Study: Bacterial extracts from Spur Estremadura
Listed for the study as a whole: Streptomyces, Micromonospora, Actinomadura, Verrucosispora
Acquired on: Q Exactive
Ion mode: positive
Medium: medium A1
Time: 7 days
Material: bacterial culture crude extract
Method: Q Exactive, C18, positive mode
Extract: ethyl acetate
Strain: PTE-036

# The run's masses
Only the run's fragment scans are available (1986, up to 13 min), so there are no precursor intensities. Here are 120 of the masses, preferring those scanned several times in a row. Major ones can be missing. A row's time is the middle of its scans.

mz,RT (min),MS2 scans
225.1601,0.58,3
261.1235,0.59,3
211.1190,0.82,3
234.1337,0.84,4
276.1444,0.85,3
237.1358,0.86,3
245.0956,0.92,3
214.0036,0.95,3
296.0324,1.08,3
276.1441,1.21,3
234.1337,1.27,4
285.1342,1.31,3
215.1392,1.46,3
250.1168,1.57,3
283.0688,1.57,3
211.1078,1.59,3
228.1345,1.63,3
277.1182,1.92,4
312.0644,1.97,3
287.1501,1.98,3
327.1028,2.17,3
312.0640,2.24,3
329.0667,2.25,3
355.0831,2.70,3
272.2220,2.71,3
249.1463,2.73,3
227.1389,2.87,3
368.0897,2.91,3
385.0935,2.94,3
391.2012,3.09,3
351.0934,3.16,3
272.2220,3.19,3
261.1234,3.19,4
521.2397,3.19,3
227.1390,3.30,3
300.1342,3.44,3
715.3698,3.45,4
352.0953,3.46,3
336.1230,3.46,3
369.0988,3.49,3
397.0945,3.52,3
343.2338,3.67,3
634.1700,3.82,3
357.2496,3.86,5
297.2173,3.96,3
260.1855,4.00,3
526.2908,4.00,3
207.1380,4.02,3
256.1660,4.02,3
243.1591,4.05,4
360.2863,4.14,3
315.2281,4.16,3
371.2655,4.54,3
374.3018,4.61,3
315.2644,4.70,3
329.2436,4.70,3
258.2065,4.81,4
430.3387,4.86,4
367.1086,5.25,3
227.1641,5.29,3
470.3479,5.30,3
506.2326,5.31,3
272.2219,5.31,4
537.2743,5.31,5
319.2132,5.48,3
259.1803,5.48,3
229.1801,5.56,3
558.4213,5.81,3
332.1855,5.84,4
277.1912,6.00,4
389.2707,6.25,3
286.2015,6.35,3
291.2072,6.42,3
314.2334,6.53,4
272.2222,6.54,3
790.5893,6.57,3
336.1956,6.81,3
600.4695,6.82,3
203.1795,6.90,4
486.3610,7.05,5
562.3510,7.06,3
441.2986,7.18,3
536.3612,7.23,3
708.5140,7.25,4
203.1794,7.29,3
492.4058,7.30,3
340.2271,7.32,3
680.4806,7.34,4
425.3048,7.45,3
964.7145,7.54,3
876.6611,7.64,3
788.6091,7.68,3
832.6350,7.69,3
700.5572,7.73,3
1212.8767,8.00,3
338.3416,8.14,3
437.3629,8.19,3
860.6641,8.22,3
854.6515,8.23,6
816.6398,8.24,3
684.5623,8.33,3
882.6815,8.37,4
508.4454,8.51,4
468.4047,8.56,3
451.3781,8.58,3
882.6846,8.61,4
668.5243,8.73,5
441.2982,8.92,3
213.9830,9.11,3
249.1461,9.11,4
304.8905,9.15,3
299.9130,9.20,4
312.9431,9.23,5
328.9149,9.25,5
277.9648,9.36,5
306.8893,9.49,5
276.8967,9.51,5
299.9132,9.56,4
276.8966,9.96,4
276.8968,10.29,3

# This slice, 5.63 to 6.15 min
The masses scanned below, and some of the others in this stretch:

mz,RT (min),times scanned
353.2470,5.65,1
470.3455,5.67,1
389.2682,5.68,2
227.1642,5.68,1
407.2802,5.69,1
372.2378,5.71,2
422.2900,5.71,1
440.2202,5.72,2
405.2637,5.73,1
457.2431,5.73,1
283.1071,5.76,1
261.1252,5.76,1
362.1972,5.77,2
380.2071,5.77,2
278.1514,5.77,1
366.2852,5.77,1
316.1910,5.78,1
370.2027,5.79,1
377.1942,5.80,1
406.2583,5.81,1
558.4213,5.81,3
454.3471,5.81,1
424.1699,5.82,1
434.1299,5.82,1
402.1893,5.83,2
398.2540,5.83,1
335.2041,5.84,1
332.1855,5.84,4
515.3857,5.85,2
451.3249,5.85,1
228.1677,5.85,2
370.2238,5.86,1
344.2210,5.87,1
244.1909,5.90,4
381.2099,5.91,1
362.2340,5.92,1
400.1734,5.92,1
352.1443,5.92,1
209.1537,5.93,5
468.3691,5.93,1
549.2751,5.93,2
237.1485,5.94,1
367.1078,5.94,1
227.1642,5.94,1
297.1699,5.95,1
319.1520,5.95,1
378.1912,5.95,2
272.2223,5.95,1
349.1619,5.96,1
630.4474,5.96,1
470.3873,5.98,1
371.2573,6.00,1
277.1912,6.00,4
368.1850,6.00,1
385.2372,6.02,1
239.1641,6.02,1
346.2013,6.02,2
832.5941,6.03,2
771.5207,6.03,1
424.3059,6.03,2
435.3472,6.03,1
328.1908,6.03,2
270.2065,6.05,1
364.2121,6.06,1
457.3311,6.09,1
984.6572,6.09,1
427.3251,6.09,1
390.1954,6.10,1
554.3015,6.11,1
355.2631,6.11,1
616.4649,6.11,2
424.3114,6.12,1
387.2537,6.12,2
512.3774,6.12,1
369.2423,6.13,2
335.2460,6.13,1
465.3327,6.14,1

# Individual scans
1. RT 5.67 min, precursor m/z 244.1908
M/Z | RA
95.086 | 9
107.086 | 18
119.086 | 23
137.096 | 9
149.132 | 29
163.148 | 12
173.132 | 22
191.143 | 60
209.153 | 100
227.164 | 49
Ion C13H26NO3+, likely [M+NH4]+ of C13H22O3; structure open. Confidence 0.97.
Annotated peaks:
95.086 C7H11+ loss of C6H15NO3
107.086 C8H11+
119.086 C9H11+
149.132 C11H17+
163.148 C12H19+
173.132 C13H17+
191.143 C13H19O+ loss of 2 H2O + NH3
209.153 C13H21O2+ loss of H2O + NH3
227.164 C13H23O3+ loss of NH3

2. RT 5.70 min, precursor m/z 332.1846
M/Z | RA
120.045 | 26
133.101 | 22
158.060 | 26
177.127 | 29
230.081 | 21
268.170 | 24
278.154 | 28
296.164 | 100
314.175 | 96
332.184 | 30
Best ion formula, uncertain: C19H26NO4+. A better scan would help confirm this. Confidence 0.88.
Annotated peaks:
120.045 C7H6NO+
133.101 C10H13+ loss of C9H13NO4
158.060 C10H8NO+ loss of C9H18O3
177.127 C12H17O+ loss of C7H9NO3
230.081 C13H12NO3+ loss of C6H14O
268.170 C18H22NO+ loss of CH2O2 + H2O
278.154 C19H20NO+ loss of 3 H2O
296.164 C19H22NO2+ loss of 2 H2O
314.175 C19H24NO3+ loss of H2O
332.184 C19H26NO4+ (precursor)

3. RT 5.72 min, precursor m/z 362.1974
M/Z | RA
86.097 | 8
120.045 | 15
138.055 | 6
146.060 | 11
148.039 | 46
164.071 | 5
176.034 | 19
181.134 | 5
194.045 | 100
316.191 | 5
By mass alone: 138.055 C7H8NO2+, 86.097 C5H12N+. Formula candidates: C20H28NO5+ 0.34.

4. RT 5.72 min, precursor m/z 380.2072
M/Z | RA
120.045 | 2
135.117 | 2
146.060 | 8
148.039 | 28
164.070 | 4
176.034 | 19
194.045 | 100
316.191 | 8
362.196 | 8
Ion C20H30NO6+, likely [M+H]+ of C20H29NO6; structure open. Confidence 0.98. Class: Carboxylic acids and derivatives.
Annotated peaks:
146.060 C9H8NO+
148.039 C8H6NO2+
164.070 C9H10NO2+
176.034 C9H6NO3+
194.045 C9H8NO4+ loss of C11H22O2
316.191 C19H26NO3+ loss of CH2O2 + H2O
362.196 C20H28NO5+ loss of H2O

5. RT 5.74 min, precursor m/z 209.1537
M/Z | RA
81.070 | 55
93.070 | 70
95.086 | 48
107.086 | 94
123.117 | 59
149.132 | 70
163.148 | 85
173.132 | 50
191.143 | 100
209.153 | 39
Ion formula C13H21O2+; adduct and structure open. Confidence 1.00.
Annotated peaks:
81.070 C6H9+ loss of C7H12O2
93.070 C7H9+ loss of C6H12O2
95.086 C7H11+ loss of C6H10O2
107.086 C8H11+ loss of C5H10O2
123.117 C9H15+ loss of C4H6O2
149.132 C11H17+ loss of C2H4O2
163.148 C12H19+ loss of CH2O2
173.132 C13H17+ loss of 2 H2O
191.143 C13H19O+ loss of H2O
209.153 C13H21O2+ (precursor)

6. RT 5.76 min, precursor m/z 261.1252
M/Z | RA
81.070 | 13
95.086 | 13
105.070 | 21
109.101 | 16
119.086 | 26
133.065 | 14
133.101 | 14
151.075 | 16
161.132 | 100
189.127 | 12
By mass alone: 161.132 C12H17+, 133.101 C10H13+, 119.086 C9H11+, 109.101 C8H13+, 105.070 C8H9+, 95.086 C7H11+, 81.070 C6H9+. Formula candidates: C12H22O4P+ 0.42; C14H22KO2+ 0.15.

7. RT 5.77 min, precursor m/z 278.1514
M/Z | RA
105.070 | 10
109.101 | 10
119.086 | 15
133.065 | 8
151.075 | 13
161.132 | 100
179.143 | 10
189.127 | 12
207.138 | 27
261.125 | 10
Precursor loses NH3 to 261.125. Formula candidates: C12H25NO4P+ 0.57. The first would be C12H24NO4P as [M+H]+. If C12H25NO4P+: fragment formulas: 261.125 C12H22O4P+, 179.143 C12H19O+, 133.065 C9H9O+, 119.086 C9H11+, 109.101 C8H13+, 105.070 C8H9+.

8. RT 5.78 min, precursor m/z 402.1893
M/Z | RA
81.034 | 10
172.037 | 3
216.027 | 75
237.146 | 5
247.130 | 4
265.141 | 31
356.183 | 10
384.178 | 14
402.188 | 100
Appears at about the same time as scan 4, and together they fit one molecule, C20H29NO6, as [M+H]+ there and [M+Na]+ here. So this ion is probably C20H29NNaO6+.
Annotated peaks:
81.034 C5H5O+
216.027 C9H7NNaO4+ loss of C11H22O2
237.146 C12H22NaO3+ loss of C8H7NO3
247.130 C13H20NaO3+ loss of C7H9NO3
265.141 C13H22NaO4+ loss of C7H7NO2
356.183 C19H27NNaO4+ loss of CH2O2
384.178 C20H27NNaO5+ loss of H2O
402.188 C20H29NNaO6+ (precursor)

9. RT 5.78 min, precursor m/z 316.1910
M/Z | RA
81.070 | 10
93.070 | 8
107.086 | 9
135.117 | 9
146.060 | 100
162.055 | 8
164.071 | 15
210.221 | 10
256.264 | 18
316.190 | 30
Ion C19H26NO3+, likely [M+H]+ of C19H25NO3; structure open. Confidence 0.77.
Annotated peaks:
81.070 C6H9+
93.070 C7H9+
107.086 C8H11+
135.117 C10H15+ loss of C9H11NO3
146.060 C9H8NO+ loss of C10H18O2
162.055 C9H8NO2+ loss of C10H18O
164.071 C9H10NO2+ loss of C10H16O
316.190 C19H26NO3+ (precursor)

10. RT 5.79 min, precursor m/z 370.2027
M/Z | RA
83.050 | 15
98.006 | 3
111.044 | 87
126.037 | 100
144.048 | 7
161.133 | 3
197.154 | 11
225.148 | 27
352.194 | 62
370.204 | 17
By mass alone: 111.044 C6H7O2+, 83.050 C5H7O+.

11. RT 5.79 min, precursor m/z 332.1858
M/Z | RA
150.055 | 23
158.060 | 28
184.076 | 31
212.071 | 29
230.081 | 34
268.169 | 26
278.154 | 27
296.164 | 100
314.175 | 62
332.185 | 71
Precursor ion composition C19H26NO4+; no structure assigned.
Annotated peaks:
150.055 C8H8NO2+ loss of C11H18O2
158.060 C10H8NO+ loss of C9H18O3
184.076 C12H10NO+ loss of C7H16O3
230.081 C13H12NO3+ loss of C6H14O
268.169 C18H22NO+ loss of CH2O2 + H2O
278.154 C19H20NO+ loss of 3 H2O
296.164 C19H22NO2+ loss of 2 H2O
314.175 C19H24NO3+ loss of H2O
332.185 C19H26NO4+ (precursor)

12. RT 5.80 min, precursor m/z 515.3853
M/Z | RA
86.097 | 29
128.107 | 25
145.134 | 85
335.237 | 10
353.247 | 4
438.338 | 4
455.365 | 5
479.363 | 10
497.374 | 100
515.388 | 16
Formula only (level 4): C31H50N2O4, [M+H]+.
Annotated peaks:
86.097 C5H12N+
128.107 C7H14NO+
145.134 C7H17N2O+
455.365 C29H47N2O2+ loss of C2H4O2
479.363 C31H47N2O2+ loss of 2 H2O
497.374 C31H49N2O3+ loss of H2O
515.388 C31H51N2O4+ (precursor)

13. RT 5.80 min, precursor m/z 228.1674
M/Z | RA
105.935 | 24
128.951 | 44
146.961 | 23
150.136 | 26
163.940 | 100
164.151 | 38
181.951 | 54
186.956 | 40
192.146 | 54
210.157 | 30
Best ion formula, uncertain: C13H23O3+. The selected precursor is its M+1 isotope peak.

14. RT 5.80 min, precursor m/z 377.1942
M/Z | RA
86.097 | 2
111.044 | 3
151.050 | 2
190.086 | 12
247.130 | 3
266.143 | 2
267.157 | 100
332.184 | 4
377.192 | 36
Ion C19H30NaO6+, likely [M+Na]+ of C19H30O6; structure open. This ion alone may not settle the call. Confidence 0.85.
Annotated peaks:
267.157 C13H24NaO4+ loss of C6H6O2
377.192 C19H30NaO6+ (precursor)

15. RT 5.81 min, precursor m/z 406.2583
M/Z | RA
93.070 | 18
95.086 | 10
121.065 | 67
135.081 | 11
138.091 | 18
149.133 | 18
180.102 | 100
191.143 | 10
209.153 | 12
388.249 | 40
Ion C23H36NO5+, likely [M+H]+ of C23H35NO5; structure open. Confidence 0.84.
Annotated peaks:
93.070 C7H9+
95.086 C7H11+
121.065 C8H9O+
135.081 C9H11O+
138.091 C8H12NO+
149.133 C11H17+
180.102 C10H14NO2+
191.143 C13H19O+
209.153 C13H21O2+ loss of C10H15NO3
388.249 C23H34NO4+ loss of H2O

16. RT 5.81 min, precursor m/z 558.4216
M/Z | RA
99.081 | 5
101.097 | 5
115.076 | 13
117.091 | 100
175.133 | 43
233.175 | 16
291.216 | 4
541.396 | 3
[M+NH4]+ of C27H56O10; best candidate, uncertain: PPG (9), CC(O)COC(C)COC(C)COC(C)COC(C)COC(C)COC(C)COC(C)COC(C)CO. Confidence 0.67. Class: Organooxygen compounds.
Candidates for C27H56O10 [M+NH4]+, with the chance of each:
0.67 PPG (9), CC(O)COC(C)COC(C)COC(C)COC(C)COC(C)COC(C)COC(C)COC(C)CO
0.33 other
Annotated peaks:
99.081 C6H11O+
101.097 C6H13O+
115.076 C6H11O2+
117.091 C6H13O2+
175.133 C9H19O3+
233.175 C12H25O4+

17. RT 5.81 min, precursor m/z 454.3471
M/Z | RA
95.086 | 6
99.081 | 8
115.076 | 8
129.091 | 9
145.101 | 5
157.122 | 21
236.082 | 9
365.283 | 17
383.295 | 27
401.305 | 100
By mass alone: 157.122 C9H17O2+, 145.101 C11H13+, 129.091 C7H13O2+, 115.076 C6H11O2+, 99.081 C6H11O+, 95.086 C7H11+.

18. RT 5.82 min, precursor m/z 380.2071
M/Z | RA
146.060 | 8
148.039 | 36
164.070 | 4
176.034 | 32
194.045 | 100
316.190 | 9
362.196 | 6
Ion C20H30NO6+, likely [M+H]+ of C20H29NO6; structure open. Confidence 0.98. Class: Carboxylic acids and derivatives.
Annotated peaks:
146.060 C9H8NO+
148.039 C8H6NO2+
164.070 C9H10NO2+
176.034 C9H6NO3+
194.045 C9H8NO4+ loss of C11H22O2
316.190 C19H26NO3+ loss of CH2O2 + H2O
362.196 C20H28NO5+ loss of H2O

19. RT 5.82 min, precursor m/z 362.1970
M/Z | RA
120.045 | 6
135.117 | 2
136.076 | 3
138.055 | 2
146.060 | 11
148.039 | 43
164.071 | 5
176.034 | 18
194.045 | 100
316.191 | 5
Comes out with scan 4, and the two masses fit one molecule, C20H29NO6, as [M+H]+ there and [M+H-H2O]+ here. That would make the ion C20H28NO5+.
Annotated peaks:
164.071 C9H10NO2+ loss of C11H18O3
176.034 C9H6NO3+ loss of C11H22O2
194.045 C9H8NO4+ loss of C11H20O
316.191 C19H26NO3+ loss of CH2O2

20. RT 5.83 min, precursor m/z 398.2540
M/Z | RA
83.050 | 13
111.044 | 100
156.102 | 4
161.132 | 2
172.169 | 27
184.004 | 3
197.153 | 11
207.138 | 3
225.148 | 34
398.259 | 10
Best ion formula, uncertain: C21H36NO6+. Confidence 0.58.
Annotated peaks:
83.050 C5H7O+
111.044 C6H7O2+
172.169 C10H22NO+
197.153 C12H21O2+
225.148 C13H21O3+ loss of C8H15NO3

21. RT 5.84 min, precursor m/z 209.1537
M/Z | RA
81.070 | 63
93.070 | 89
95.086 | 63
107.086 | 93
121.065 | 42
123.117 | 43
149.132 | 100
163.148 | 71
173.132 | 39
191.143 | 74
Ion formula C13H21O2+; adduct and structure open. Confidence 1.00.
Annotated peaks:
81.070 C6H9+ loss of C7H12O2
93.070 C7H9+ loss of C6H12O2
95.086 C7H11+ loss of C6H10O2
107.086 C8H11+ loss of C5H10O2
121.065 C8H9O+ loss of C5H12O
123.117 C9H15+ loss of C4H6O2
149.132 C11H17+ loss of C2H4O2
163.148 C12H19+ loss of CH2O2
173.132 C13H17+ loss of 2 H2O
191.143 C13H19O+ loss of H2O

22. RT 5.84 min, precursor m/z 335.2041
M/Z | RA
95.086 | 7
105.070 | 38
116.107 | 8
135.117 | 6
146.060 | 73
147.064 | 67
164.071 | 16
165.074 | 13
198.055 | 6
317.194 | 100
Precursor loses H2O to 317.194. By mass alone: 135.117 C10H15+, 116.107 C6H14NO+, 105.070 C8H9+, 95.086 C7H11+.

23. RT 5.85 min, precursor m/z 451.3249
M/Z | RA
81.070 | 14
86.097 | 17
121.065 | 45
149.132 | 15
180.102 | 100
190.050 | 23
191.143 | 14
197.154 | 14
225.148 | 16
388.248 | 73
By mass alone: 149.132 C11H17+, 121.065 C8H9O+, 86.097 C5H12N+, 81.070 C6H9+.

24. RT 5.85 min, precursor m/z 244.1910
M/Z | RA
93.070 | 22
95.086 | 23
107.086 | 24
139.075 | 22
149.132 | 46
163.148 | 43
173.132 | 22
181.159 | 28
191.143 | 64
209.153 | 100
Ion C13H26NO3+, likely [M+NH4]+ of C13H22O3; structure open. Confidence 0.98.
Annotated peaks:
93.070 C7H9+
95.086 C7H11+ loss of C6H15NO3
107.086 C8H11+
149.132 C11H17+
163.148 C12H19+
173.132 C13H17+
181.159 C12H21O+ loss of CH5NO2
191.143 C13H19O+ loss of 2 H2O + NH3
209.153 C13H21O2+ loss of H2O + NH3

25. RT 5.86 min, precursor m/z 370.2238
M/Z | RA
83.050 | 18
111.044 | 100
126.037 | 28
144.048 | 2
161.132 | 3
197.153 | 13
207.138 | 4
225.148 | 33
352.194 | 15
By mass alone: 111.044 C6H7O2+, 83.050 C5H7O+.

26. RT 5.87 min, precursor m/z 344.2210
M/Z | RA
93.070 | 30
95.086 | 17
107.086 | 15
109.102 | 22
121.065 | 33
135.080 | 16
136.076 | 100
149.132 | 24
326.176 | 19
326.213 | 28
C21H30NO3+ fits the precursor's mass; [M+H]+ of C21H29NO3. Structure not assigned.
Annotated peaks:
93.070 C7H9+
95.086 C7H11+
107.086 C8H11+
109.102 C8H13+
121.065 C8H9O+
135.080 C9H11O+
136.076 C8H10NO+
149.132 C11H17+ loss of C10H13NO3
326.213 C21H28NO2+ loss of H2O

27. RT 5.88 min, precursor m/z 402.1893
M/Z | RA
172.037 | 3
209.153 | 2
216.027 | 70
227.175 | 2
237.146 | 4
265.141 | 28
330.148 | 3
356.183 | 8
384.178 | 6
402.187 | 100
Elutes with scan 4, and together they fit one molecule, C20H29NO6, as [M+H]+ there and [M+Na]+ here. That would make the ion C20H29NNaO6+.
Annotated peaks:
216.027 C9H7NNaO4+ loss of C11H22O2
237.146 C12H22NaO3+ loss of C8H7NO3
265.141 C13H22NaO4+ loss of C7H7NO2
356.183 C19H27NNaO4+ loss of CH2O2
384.178 C20H27NNaO5+ loss of H2O
402.187 C20H29NNaO6+ (precursor)

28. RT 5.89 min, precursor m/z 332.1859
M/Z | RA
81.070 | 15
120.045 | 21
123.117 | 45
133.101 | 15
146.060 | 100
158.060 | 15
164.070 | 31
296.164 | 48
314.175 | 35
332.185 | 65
Ion formula C19H26NO4+; adduct and structure open. Confidence 1.00.
Annotated peaks:
81.070 C6H9+
120.045 C7H6NO+
123.117 C9H15+
133.101 C10H13+ loss of C9H13NO4
146.060 C9H8NO+ loss of C10H18O3
158.060 C10H8NO+ loss of C9H18O3
164.070 C9H10NO2+ loss of C10H16O2
296.164 C19H22NO2+ loss of 2 H2O
314.175 C19H24NO3+ loss of H2O
332.185 C19H26NO4+ (precursor)

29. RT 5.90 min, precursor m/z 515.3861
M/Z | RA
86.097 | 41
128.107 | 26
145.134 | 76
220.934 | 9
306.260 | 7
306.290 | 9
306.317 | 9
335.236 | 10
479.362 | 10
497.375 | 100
By mass alone: 145.134 C7H17N2O+, 128.107 C7H14NO+, 86.097 C5H12N+.

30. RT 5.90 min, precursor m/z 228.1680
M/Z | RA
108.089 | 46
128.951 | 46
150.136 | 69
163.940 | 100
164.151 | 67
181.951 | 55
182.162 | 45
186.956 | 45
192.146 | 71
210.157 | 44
Best ion formula, uncertain: C13H23O3+. The selected precursor is its M+1 isotope peak.

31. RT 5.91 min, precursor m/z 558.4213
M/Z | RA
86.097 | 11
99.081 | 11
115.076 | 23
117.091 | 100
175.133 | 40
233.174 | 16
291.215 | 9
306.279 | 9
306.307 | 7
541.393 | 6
[M+NH4]+ of C27H56O10; best candidate, uncertain: PPG (9), CC(O)COC(C)COC(C)COC(C)COC(C)COC(C)COC(C)COC(C)COC(C)CO. Confidence 0.65. Class: Organooxygen compounds.
Candidates for C27H56O10 [M+NH4]+, with the chance of each:
0.65 PPG (9), CC(O)COC(C)COC(C)COC(C)COC(C)COC(C)COC(C)COC(C)COC(C)CO
0.35 other
Annotated peaks:
99.081 C6H11O+
115.076 C6H11O2+
117.091 C6H13O2+
175.133 C9H19O3+
233.174 C12H25O4+
306.279 C20H36NO+
541.393 C27H57O10+ loss of NH3

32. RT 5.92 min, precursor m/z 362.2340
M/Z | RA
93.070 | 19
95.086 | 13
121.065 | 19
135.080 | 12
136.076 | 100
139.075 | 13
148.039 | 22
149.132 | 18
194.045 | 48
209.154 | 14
By mass alone: 149.132 C11H17+, 136.076 C8H10NO+, 135.080 C9H11O+, 121.065 C8H9O+, 95.086 C7H11+, 93.070 C7H9+.

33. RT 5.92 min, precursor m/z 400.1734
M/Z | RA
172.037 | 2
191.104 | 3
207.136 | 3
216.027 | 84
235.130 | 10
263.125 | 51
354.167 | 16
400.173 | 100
Best ion formula, uncertain: C20H27NNaO6+. Confidence 0.77.
Annotated peaks:
216.027 C9H7NNaO4+ loss of C11H20O2
235.130 C12H20NaO3+ loss of C8H7NO3
263.125 C13H20NaO4+ loss of C7H7NO2
354.167 C19H25NNaO4+ loss of CH2O2
400.173 C20H27NNaO6+ (precursor)

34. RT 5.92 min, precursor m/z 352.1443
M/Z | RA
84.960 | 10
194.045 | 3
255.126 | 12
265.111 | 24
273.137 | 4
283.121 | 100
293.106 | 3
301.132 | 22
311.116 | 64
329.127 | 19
Likely metal adduct ion. Confidence 0.66.

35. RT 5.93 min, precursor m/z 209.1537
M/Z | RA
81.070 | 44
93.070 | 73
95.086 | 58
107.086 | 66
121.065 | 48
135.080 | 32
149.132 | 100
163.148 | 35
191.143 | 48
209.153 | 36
Ion formula C13H21O2+; adduct and structure open. Confidence 1.00.
Annotated peaks:
81.070 C6H9+ loss of C7H12O2
93.070 C7H9+ loss of C6H12O2
95.086 C7H11+ loss of C6H10O2
107.086 C8H11+ loss of C5H10O2
121.065 C8H9O+ loss of C5H12O
135.080 C9H11O+ loss of C4H10O
149.132 C11H17+ loss of C2H4O2
163.148 C12H19+ loss of CH2O2
191.143 C13H19O+ loss of H2O
209.153 C13H21O2+ (precursor)

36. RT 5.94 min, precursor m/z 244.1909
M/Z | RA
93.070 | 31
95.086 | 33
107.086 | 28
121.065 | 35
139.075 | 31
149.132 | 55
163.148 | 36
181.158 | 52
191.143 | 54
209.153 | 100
Ion C13H26NO3+, likely [M+NH4]+ of C13H22O3; structure open. Confidence 0.95.
Annotated peaks:
93.070 C7H9+
95.086 C7H11+ loss of C6H15NO3
107.086 C8H11+
121.065 C8H9O+
149.132 C11H17+
163.148 C12H19+
181.158 C12H21O+ loss of CH5NO2
191.143 C13H19O+ loss of 2 H2O + NH3
209.153 C13H21O2+ loss of H2O + NH3

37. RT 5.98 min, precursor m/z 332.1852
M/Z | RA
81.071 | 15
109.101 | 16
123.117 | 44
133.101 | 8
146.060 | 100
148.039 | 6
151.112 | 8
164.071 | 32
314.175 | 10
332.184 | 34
Ion formula C19H26NO4+; adduct and structure open. Confidence 1.00.
Annotated peaks:
81.071 C6H9+
109.101 C8H13+
123.117 C9H15+
133.101 C10H13+ loss of C9H13NO4
146.060 C9H8NO+ loss of C10H18O3
148.039 C8H6NO2+ loss of C11H20O2
151.112 C10H15O+ loss of C9H11NO3
164.071 C9H10NO2+ loss of C10H16O2
314.175 C19H24NO3+ loss of H2O
332.184 C19H26NO4+ (precursor)

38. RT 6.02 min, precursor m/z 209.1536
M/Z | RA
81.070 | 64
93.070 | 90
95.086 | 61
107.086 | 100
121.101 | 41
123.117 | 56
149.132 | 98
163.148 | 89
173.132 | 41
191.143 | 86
Ion formula C13H21O2+; adduct and structure open. Confidence 1.00.
Annotated peaks:
81.070 C6H9+ loss of C7H12O2
93.070 C7H9+ loss of C6H12O2
95.086 C7H11+ loss of C6H10O2
107.086 C8H11+ loss of C5H10O2
121.101 C9H13+ loss of C4H8O2
123.117 C9H15+ loss of C4H6O2
149.132 C11H17+ loss of C2H4O2
163.148 C12H19+ loss of CH2O2
173.132 C13H17+ loss of 2 H2O
191.143 C13H19O+ loss of H2O

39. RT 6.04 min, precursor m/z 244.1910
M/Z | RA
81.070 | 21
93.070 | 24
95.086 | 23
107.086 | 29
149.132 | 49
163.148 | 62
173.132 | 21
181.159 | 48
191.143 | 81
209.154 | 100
Ion C13H26NO3+, likely [M+NH4]+ of C13H22O3; structure open. Confidence 0.98.
Annotated peaks:
81.070 C6H9+ loss of C7H17NO3
93.070 C7H9+
95.086 C7H11+ loss of C6H15NO3
107.086 C8H11+
149.132 C11H17+
163.148 C12H19+
173.132 C13H17+
181.159 C12H21O+ loss of CH5NO2
191.143 C13H19O+ loss of 2 H2O + NH3
209.154 C13H21O2+ loss of H2O + NH3

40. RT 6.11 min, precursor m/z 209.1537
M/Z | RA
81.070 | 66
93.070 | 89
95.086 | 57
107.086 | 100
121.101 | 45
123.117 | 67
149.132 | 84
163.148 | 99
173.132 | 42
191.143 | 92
Ion formula C13H21O2+; adduct and structure open. Confidence 1.00.
Annotated peaks:
81.070 C6H9+ loss of C7H12O2
93.070 C7H9+ loss of C6H12O2
95.086 C7H11+ loss of C6H10O2
107.086 C8H11+ loss of C5H10O2
121.101 C9H13+ loss of C4H8O2
123.117 C9H15+ loss of C4H6O2
149.132 C11H17+ loss of C2H4O2
163.148 C12H19+ loss of CH2O2
173.132 C13H17+ loss of 2 H2O
191.143 C13H19O+ loss of H2O

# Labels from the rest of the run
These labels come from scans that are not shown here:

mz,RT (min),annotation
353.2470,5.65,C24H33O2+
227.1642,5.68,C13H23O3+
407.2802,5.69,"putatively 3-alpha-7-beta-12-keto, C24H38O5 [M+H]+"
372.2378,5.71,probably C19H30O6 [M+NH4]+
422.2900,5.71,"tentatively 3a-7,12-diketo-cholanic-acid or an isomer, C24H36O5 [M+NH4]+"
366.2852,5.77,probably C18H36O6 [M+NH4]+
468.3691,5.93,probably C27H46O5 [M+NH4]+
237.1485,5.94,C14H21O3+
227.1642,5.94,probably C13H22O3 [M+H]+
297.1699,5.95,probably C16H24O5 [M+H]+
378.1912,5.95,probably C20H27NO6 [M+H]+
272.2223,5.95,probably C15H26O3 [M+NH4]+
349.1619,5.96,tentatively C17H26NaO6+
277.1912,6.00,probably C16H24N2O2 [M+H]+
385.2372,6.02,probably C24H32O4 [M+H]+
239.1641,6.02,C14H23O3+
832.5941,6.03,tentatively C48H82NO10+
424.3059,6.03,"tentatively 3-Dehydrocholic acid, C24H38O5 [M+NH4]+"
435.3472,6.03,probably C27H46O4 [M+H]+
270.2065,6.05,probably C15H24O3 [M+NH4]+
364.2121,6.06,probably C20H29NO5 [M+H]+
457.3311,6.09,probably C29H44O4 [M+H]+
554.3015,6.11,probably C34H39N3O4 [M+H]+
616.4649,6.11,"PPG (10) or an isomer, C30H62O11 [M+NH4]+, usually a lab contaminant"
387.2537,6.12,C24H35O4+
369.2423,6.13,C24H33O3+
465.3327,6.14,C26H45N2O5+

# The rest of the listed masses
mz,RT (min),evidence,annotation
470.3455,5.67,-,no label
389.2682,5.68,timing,probably [M+H-H2O]+ of the molecule that gives 407.2802 (putatively 3-alpha-7-beta-12-keto)
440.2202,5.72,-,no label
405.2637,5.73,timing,"probably [M+H]+ of the molecule that gives 422.2900 (tentatively 3a-7,12-diketo-cholanic-acid or an isomer)"
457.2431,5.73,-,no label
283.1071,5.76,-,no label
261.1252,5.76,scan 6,no label
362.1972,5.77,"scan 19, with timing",probably [M+H-H2O]+ of the molecule that gives 380.2071 (C20H29NO6)
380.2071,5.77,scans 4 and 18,probably C20H29NO6 [M+H]+
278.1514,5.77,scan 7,no label
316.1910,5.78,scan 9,probably C19H25NO3 [M+H]+
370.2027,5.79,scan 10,no label
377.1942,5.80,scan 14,probably C19H30O6 [M+Na]+
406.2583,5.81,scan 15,probably C23H35NO5 [M+H]+
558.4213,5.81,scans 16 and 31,"tentatively PPG (9), C27H56O10 [M+NH4]+, usually a lab contaminant"
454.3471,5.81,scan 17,no label
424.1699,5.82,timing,probably [M+2Na-H]+ of the molecule that gives 380.2071 (C20H29NO6)
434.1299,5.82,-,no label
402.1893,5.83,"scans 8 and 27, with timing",probably [M+Na]+ of the molecule that gives 380.2071 (C20H29NO6)
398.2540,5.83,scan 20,tentatively C21H36NO6+
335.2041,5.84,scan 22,no label
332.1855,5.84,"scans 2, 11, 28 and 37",tentatively C19H26NO4+
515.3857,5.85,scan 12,probably C31H50N2O4 [M+H]+
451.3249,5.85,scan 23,no label
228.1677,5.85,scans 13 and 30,perhaps an isotope peak of C13H23O3+
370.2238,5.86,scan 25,no label
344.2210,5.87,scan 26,probably C21H29NO3 [M+H]+
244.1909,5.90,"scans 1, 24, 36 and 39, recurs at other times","probably C13H22O3 [M+NH4]+ (perhaps background, or a peak's tail)"
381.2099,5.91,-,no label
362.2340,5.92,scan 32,no label
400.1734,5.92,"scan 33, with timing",probably [M+Na]+ of the molecule that gives 378.1912 (C20H27NO6)
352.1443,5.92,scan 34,probably a metal adduct ion
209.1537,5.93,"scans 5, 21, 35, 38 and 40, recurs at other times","C13H21O2+ (perhaps background, or a peak's tail)"
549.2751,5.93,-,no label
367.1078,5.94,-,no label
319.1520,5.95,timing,probably [M+Na]+ of the molecule that gives 297.1699 (C16H24O5)
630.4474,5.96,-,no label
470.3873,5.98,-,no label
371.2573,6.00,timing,probably [M+H-2H2O]+ of the molecule that gives 424.3059 (tentatively 3-Dehydrocholic acid)
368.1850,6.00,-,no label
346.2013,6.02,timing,probably [M+H-H2O]+ of the molecule that gives 364.2121 (C20H29NO5)
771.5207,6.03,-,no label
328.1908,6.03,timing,probably [M+H-2H2O]+ of the molecule that gives 364.2121 (C20H29NO5)
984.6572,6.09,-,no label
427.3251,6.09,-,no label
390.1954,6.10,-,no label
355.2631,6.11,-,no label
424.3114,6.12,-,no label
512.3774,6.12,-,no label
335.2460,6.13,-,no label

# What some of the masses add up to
- At 5.69 min, 2 masses probably come from one molecule, putatively 3-alpha-7-beta-12-keto (C24H38O5): 407.2802 [M+H]+ and 389.2682 [M+H-H2O]+.
- At 5.71 min, 2 masses probably come from one molecule, tentatively 3a-7,12-diketo-cholanic-acid or an isomer (C24H36O5): 422.2900 [M+NH4]+ and 405.2637 [M+H]+.
- At 5.77 min, 4 masses probably come from one molecule, C20H29NO6: 380.2071 [M+H]+, 402.1893 [M+Na]+, 362.1972 [M+H-H2O]+ and 424.1699 [M+2Na-H]+.
- At 5.95 min, 2 masses probably come from one molecule, C16H24O5: 297.1699 [M+H]+ and 319.1520 [M+Na]+.
- At 5.95 min, 2 masses probably come from one molecule, C20H27NO6: 378.1912 [M+H]+ and 400.1734 [M+Na]+.
- At 6.03 min, 2 masses probably come from one molecule, tentatively 3-Dehydrocholic acid (C24H38O5): 424.3059 [M+NH4]+ and 371.2573 [M+H-2H2O]+.
- At 6.06 min, 3 masses probably come from one molecule, C20H29NO5: 364.2121 [M+H]+, 346.2013 [M+H-H2O]+ and 328.1908 [M+H-2H2O]+.